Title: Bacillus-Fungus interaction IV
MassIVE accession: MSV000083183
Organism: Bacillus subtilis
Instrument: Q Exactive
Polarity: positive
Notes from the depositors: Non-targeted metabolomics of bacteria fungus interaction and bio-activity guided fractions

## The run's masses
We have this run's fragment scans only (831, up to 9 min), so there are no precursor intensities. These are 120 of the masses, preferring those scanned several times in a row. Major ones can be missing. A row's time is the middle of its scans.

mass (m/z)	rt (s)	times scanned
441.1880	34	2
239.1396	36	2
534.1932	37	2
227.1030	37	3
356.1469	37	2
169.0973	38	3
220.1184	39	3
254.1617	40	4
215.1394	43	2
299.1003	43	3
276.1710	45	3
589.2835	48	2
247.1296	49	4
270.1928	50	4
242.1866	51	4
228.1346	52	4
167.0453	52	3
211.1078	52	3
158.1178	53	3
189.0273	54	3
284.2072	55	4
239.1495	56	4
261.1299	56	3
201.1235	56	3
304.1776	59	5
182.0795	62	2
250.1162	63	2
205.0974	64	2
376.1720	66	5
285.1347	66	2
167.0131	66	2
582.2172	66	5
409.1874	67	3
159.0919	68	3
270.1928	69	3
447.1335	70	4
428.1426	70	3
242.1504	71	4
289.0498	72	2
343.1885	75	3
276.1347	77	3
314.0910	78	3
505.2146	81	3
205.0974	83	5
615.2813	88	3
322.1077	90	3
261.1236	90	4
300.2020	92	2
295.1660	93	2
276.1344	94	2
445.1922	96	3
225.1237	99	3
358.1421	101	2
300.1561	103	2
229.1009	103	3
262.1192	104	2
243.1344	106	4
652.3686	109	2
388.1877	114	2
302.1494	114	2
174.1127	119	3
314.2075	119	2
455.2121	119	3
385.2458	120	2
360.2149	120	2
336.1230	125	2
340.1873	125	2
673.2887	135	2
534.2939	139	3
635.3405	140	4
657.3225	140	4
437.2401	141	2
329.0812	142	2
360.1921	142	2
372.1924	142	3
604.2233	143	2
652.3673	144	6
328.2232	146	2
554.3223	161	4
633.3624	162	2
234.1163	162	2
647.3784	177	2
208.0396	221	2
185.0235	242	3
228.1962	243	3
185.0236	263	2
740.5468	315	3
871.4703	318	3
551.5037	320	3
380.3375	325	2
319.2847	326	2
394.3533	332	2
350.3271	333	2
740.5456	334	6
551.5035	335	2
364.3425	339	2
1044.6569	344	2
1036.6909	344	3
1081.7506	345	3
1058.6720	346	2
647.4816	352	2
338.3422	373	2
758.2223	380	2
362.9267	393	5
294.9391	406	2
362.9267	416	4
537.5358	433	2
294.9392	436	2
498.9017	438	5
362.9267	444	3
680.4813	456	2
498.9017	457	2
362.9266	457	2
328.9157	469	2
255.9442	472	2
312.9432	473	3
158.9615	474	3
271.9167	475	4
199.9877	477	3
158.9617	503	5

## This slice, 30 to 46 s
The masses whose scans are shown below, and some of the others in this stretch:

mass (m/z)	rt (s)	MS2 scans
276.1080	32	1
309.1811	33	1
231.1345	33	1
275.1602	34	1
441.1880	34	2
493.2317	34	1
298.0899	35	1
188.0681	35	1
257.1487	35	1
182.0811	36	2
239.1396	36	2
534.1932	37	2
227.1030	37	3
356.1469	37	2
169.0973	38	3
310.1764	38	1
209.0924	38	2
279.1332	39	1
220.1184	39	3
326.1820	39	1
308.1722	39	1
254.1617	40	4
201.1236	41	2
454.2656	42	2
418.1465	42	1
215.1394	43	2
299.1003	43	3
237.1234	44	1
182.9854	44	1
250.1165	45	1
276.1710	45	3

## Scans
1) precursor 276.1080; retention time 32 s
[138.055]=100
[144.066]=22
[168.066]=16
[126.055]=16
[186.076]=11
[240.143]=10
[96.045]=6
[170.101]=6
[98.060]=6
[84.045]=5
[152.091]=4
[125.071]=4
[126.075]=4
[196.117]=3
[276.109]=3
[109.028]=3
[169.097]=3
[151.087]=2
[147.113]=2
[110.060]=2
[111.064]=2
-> Likely N-Acetylmuramic Acid, CC(=O)NC1C(O)OC(CO)C(O)C1OC(C)C(=O)O (C11H19NO8, [M+H-H2O]+). Class: Organooxygen compounds.
Structure candidates, most likely first:
N-Acetylmuramic Acid, CC(=O)NC1C(O)OC(CO)C(O)C1OC(C)C(=O)O as [M+H-H2O]+ (76%)
CC(O)=NC1C2OCC(O2)C(O)C1OC(C)C(=O)O as [M+H]+ (13%)
other (11%)
Peak formulas, by exact mass:
m/z 276.109 precursor
m/z 186.076 C8H12NO4+
m/z 168.066 C8H10NO3+
m/z 144.066 C6H10NO3+
m/z 138.055 C7H8NO2+
m/z 126.055 C6H8NO2+
m/z 98.060 C5H8NO+
m/z 96.045 C5H6NO+
m/z 84.045 C4H6NO+

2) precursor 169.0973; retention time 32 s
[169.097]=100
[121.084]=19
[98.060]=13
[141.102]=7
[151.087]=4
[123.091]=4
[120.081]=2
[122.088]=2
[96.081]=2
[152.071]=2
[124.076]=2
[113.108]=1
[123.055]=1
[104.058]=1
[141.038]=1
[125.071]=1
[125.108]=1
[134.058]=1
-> Composition C8H13N2O2+; not identified further.

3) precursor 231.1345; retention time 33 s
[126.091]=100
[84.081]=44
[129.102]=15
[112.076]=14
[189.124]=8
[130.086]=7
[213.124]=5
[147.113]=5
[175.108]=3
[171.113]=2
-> Likely N,N'-Diacetyl-lysine, CC(=O)NCCCCC(NC(C)=O)C(=O)O (C10H18N2O4, [M+H]+). Class: Carboxylic acids and derivatives.
Structure candidates for C10H18N2O4 [M+H]+, most likely first:
N,N'-Diacetyl-lysine, CC(=O)NCCCCC(NC(C)=O)C(=O)O (76%)
other (24%)
Peak formulas, by exact mass:
m/z 213.124 C10H17N2O3+
m/z 189.124 C8H17N2O3+
m/z 147.113 C6H15N2O2+
m/z 130.086 C6H12NO2+
m/z 129.102 C6H13N2O+
m/z 126.091 C7H12NO+
m/z 112.076 C6H10NO+
m/z 84.081 C5H10N+

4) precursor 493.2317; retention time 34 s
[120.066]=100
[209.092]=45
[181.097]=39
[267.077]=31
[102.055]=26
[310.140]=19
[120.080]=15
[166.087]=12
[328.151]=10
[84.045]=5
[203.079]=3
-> Likely formula C23H32N4O8 ([M+H]+, ion C23H33N4O8+).
Peak formulas, by exact mass:
m/z 328.151 C14H22N3O6+
m/z 310.140 C14H20N3O5+
m/z 267.077 C15H11N2O3+
m/z 209.092 C10H13N2O3+
m/z 181.097 C9H13N2O2+
m/z 166.087 C9H12NO2+
m/z 120.066 C4H10NO3+
m/z 102.055 C4H8NO2+
m/z 84.045 C4H6NO+

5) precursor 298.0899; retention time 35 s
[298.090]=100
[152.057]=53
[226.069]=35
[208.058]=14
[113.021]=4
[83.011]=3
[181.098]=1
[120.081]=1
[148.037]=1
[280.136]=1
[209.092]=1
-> Composition C11H17NNaO7+; not identified further. A better scan would help confirm this.

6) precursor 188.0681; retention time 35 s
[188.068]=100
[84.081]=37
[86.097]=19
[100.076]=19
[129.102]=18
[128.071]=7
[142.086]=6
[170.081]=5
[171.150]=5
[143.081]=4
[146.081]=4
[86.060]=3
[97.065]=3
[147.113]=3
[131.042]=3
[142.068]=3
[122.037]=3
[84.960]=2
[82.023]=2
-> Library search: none. No confident formula. Low-mass fragments fit 100.076 C5H10NO+, 97.065 C6H9O+, 86.060 C4H8NO+, 84.081 C5H10N+. Commonly read as 84.081 (lysine or pipecolate immonium), though other structures fit.

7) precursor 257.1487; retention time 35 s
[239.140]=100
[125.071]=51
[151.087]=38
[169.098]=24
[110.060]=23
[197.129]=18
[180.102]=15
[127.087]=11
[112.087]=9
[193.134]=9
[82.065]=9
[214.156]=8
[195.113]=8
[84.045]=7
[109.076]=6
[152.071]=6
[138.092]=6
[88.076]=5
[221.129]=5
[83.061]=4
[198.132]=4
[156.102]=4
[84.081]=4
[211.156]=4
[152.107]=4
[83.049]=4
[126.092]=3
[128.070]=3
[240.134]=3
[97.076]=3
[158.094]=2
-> Best ion formula, uncertain: C12H21N2O4+. This ion alone may not settle the call.
Peak formulas, by exact mass:
m/z 239.140 C12H19N2O3+
m/z 221.129 C12H17N2O2+
m/z 197.129 C10H17N2O2+
m/z 195.113 C10H15N2O2+
m/z 193.134 C11H17N2O+
m/z 180.102 C10H14NO2+
m/z 169.098 C8H13N2O2+
m/z 152.071 C8H10NO2+
m/z 151.087 C8H11N2O+
m/z 138.092 C8H12NO+
m/z 127.087 C6H11N2O+
m/z 125.071 C6H9N2O+
m/z 110.060 C6H8NO+
m/z 109.076 C6H9N2+
m/z 88.076 C4H10NO+
m/z 84.045 C4H6NO+
m/z 83.061 C4H7N2+
m/z 82.065 C5H8N+

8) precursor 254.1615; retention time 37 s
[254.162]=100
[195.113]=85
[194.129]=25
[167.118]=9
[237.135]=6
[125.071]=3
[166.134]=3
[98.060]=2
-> [M+H]+ of C11H19N5O2; a weak lead is Verpacamide A, NC(N)=NCCCC1NC(=O)C2CCCN2C1=O or something close to it. Class: Carboxylic acids and derivatives.
Peak formulas, by exact mass:
m/z 254.162 precursor
m/z 237.135 C11H17N4O2+
m/z 195.113 C10H15N2O2+
m/z 194.129 C10H16N3O+
m/z 167.118 C9H15N2O+

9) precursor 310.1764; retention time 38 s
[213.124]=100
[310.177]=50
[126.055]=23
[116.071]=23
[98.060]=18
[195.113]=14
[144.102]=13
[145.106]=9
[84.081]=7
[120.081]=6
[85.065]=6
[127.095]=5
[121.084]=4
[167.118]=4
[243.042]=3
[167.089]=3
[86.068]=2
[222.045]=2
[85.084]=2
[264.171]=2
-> Likely Pro-Pro-Pro, O=C(O)C1CCCN1C(=O)C1CCCN1C(=O)C1CCCN1 or a close isomer (C15H23N3O4, [M+H]+).
Peak formulas, by exact mass:
m/z 310.177 precursor
m/z 213.124 C10H17N2O3+
m/z 195.113 C10H15N2O2+
m/z 144.102 C7H14NO2+
m/z 126.055 C6H8NO2+
m/z 120.081 C8H10N+
m/z 116.071 C5H10NO2+
m/z 98.060 C5H8NO+
m/z 85.065 C5H9O+
m/z 84.081 C5H10N+

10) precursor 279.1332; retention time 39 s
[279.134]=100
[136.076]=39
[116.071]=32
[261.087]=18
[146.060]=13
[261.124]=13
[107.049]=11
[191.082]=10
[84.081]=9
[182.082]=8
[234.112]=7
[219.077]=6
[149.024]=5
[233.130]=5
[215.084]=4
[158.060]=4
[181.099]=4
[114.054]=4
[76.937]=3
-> Best ion formula, uncertain: C14H19N2O4+. A better scan would help confirm this.
Structure candidates for C14H18N2O4 [M+H]+, most likely first:
tyrosyl-proline, NC(Cc1ccc(O)cc1)C(=O)N1CCCC1C(=O)O (34%)
prolyltyrosine, O=C(O)C(Cc1ccc(O)cc1)NC(=O)C1CCCN1 (9%)
NC(Cc1ccc(O)cc1)C(=O)OC(=O)C1CCCN1 (4%)
other (53%)
Peak formulas, by exact mass:
m/z 279.134 precursor
m/z 261.124 C14H17N2O3+
m/z 234.112 C13H16NO3+
m/z 219.077 C11H11N2O3+
m/z 191.082 C10H11N2O2+
m/z 182.082 C9H12NO3+
m/z 158.060 C10H8NO+
m/z 149.024 C8H5O3+
m/z 146.060 C9H8NO+
m/z 136.076 C8H10NO+
m/z 116.071 C5H10NO2+
m/z 114.054 C5H8NO2+
m/z 107.049 C7H7O+
m/z 84.081 C5H10N+

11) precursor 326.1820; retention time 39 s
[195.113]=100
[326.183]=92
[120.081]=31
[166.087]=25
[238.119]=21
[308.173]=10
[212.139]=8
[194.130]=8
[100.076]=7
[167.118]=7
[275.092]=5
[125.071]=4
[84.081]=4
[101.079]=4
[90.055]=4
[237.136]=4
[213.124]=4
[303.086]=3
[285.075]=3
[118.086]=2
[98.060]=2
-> Best ion formula, uncertain: C14H24N5O4+.
Peak formulas, by exact mass:
m/z 326.183 precursor
m/z 308.173 C14H22N5O3+
m/z 238.119 C11H16N3O3+
m/z 212.139 C10H18N3O2+
m/z 195.113 C10H15N2O2+
m/z 194.130 C10H16N3O+
m/z 167.118 C9H15N2O+
m/z 166.087 C9H12NO2+
m/z 125.071 C6H9N2O+
m/z 120.081 C8H10N+
m/z 100.076 C5H10NO+
m/z 84.081 C5H10N+

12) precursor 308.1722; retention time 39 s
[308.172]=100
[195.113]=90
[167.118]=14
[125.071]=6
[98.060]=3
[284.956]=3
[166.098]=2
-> Likely formula C14H21N5O3 ([M+H]+, ion C14H22N5O3+).
Peak formulas, by exact mass:
m/z 308.172 precursor
m/z 195.113 C10H15N2O2+
m/z 167.118 C9H15N2O+
m/z 125.071 C6H9N2O+

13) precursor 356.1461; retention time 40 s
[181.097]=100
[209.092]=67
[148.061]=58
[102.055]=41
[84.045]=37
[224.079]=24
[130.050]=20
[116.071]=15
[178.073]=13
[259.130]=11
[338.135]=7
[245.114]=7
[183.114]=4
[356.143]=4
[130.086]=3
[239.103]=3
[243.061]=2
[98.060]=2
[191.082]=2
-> Likely formula C15H21N3O7 ([M+H]+, ion C15H22N3O7+).
Peak formulas, by exact mass:
m/z 356.143 precursor
m/z 338.135 C15H20N3O6+
m/z 259.130 C11H19N2O5+
m/z 245.114 C10H17N2O5+
m/z 224.079 C10H12N2O4+•
m/z 209.092 C10H13N2O3+
m/z 181.097 C9H13N2O2+
m/z 148.061 C5H10NO4+
m/z 130.050 C5H8NO3+
m/z 116.071 C5H10NO2+
m/z 102.055 C4H8NO2+
m/z 84.045 C4H6NO+

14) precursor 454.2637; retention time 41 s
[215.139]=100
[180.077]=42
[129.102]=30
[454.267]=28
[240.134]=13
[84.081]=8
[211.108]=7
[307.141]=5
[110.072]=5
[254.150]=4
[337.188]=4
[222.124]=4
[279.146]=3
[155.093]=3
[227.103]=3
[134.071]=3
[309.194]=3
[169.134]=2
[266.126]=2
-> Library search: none. No confident formula. Low-mass fragments fit 129.102 C6H13N2O+, 84.081 C5H10N+.

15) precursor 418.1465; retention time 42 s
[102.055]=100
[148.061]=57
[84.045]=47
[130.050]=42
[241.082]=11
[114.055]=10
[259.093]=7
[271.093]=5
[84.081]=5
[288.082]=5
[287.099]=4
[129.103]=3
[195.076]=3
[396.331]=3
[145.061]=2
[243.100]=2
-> Likely formula C16H23N3O10 ([M+H]+, ion C16H24N3O10+).
Peak formulas, by exact mass:
m/z 288.082 C10H14N3O7+
m/z 271.093 C11H15N2O6+
m/z 259.093 C10H15N2O6+
m/z 241.082 C10H13N2O5+
m/z 148.061 C5H10NO4+
m/z 130.050 C5H8NO3+
m/z 114.055 C5H8NO2+
m/z 102.055 C4H8NO2+
m/z 84.081 C5H10N+
m/z 84.045 C4H6NO+

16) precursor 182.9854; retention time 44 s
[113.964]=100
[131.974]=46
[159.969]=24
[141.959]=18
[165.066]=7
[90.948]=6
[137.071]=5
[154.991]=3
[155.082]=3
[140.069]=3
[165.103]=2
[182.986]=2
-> Reads as inorganic or metal-containing ion.

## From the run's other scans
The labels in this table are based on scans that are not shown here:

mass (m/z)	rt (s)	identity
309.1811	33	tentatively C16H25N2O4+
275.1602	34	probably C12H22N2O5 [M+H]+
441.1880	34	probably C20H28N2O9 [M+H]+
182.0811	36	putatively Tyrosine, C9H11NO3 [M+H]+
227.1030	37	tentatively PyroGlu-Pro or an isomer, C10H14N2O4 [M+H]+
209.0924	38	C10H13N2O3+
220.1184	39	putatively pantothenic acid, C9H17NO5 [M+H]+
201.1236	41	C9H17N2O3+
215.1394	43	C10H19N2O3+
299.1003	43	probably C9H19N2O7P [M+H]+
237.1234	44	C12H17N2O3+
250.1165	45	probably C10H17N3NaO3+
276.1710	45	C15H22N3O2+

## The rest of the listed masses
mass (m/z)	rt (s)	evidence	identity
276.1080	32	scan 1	likely N-Acetylmuramic Acid, C11H19NO8 [M+H-H2O]+
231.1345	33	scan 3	likely N,N'-Diacetyl-lysine, C10H18N2O4 [M+H]+
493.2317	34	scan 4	probably C23H32N4O8 [M+H]+
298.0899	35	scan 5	probably C11H17NNaO7+
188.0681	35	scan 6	no label
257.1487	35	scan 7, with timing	probably [M+H-H2O]+ of the molecule that gives 275.1602 (C12H22N2O5)
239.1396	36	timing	probably [M+H-2H2O]+ of the molecule that gives 275.1602 (C12H22N2O5)
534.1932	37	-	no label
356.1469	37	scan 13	probably C15H21N3O7 [M+H]+
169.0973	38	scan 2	probably C8H13N2O2+
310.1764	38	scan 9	likely Pro-Pro-Pro or an isomer, C15H23N3O4 [M+H]+
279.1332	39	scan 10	tentatively C14H19N2O4+
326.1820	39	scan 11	tentatively C14H24N5O4+
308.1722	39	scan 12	probably C14H21N5O3 [M+H]+
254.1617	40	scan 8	tentatively Verpacamide A or an isomer, C11H19N5O2 [M+H]+
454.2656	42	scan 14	no label
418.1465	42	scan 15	probably C16H23N3O10 [M+H]+
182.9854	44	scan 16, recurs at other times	probably an inorganic or metal-containing ion (perhaps background, or a peak's tail)

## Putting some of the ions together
- At 34 s, 3 masses probably come from one molecule, C12H22N2O5: 275.1602 [M+H]+, 257.1487 [M+H-H2O]+ and 239.1396 [M+H-2H2O]+.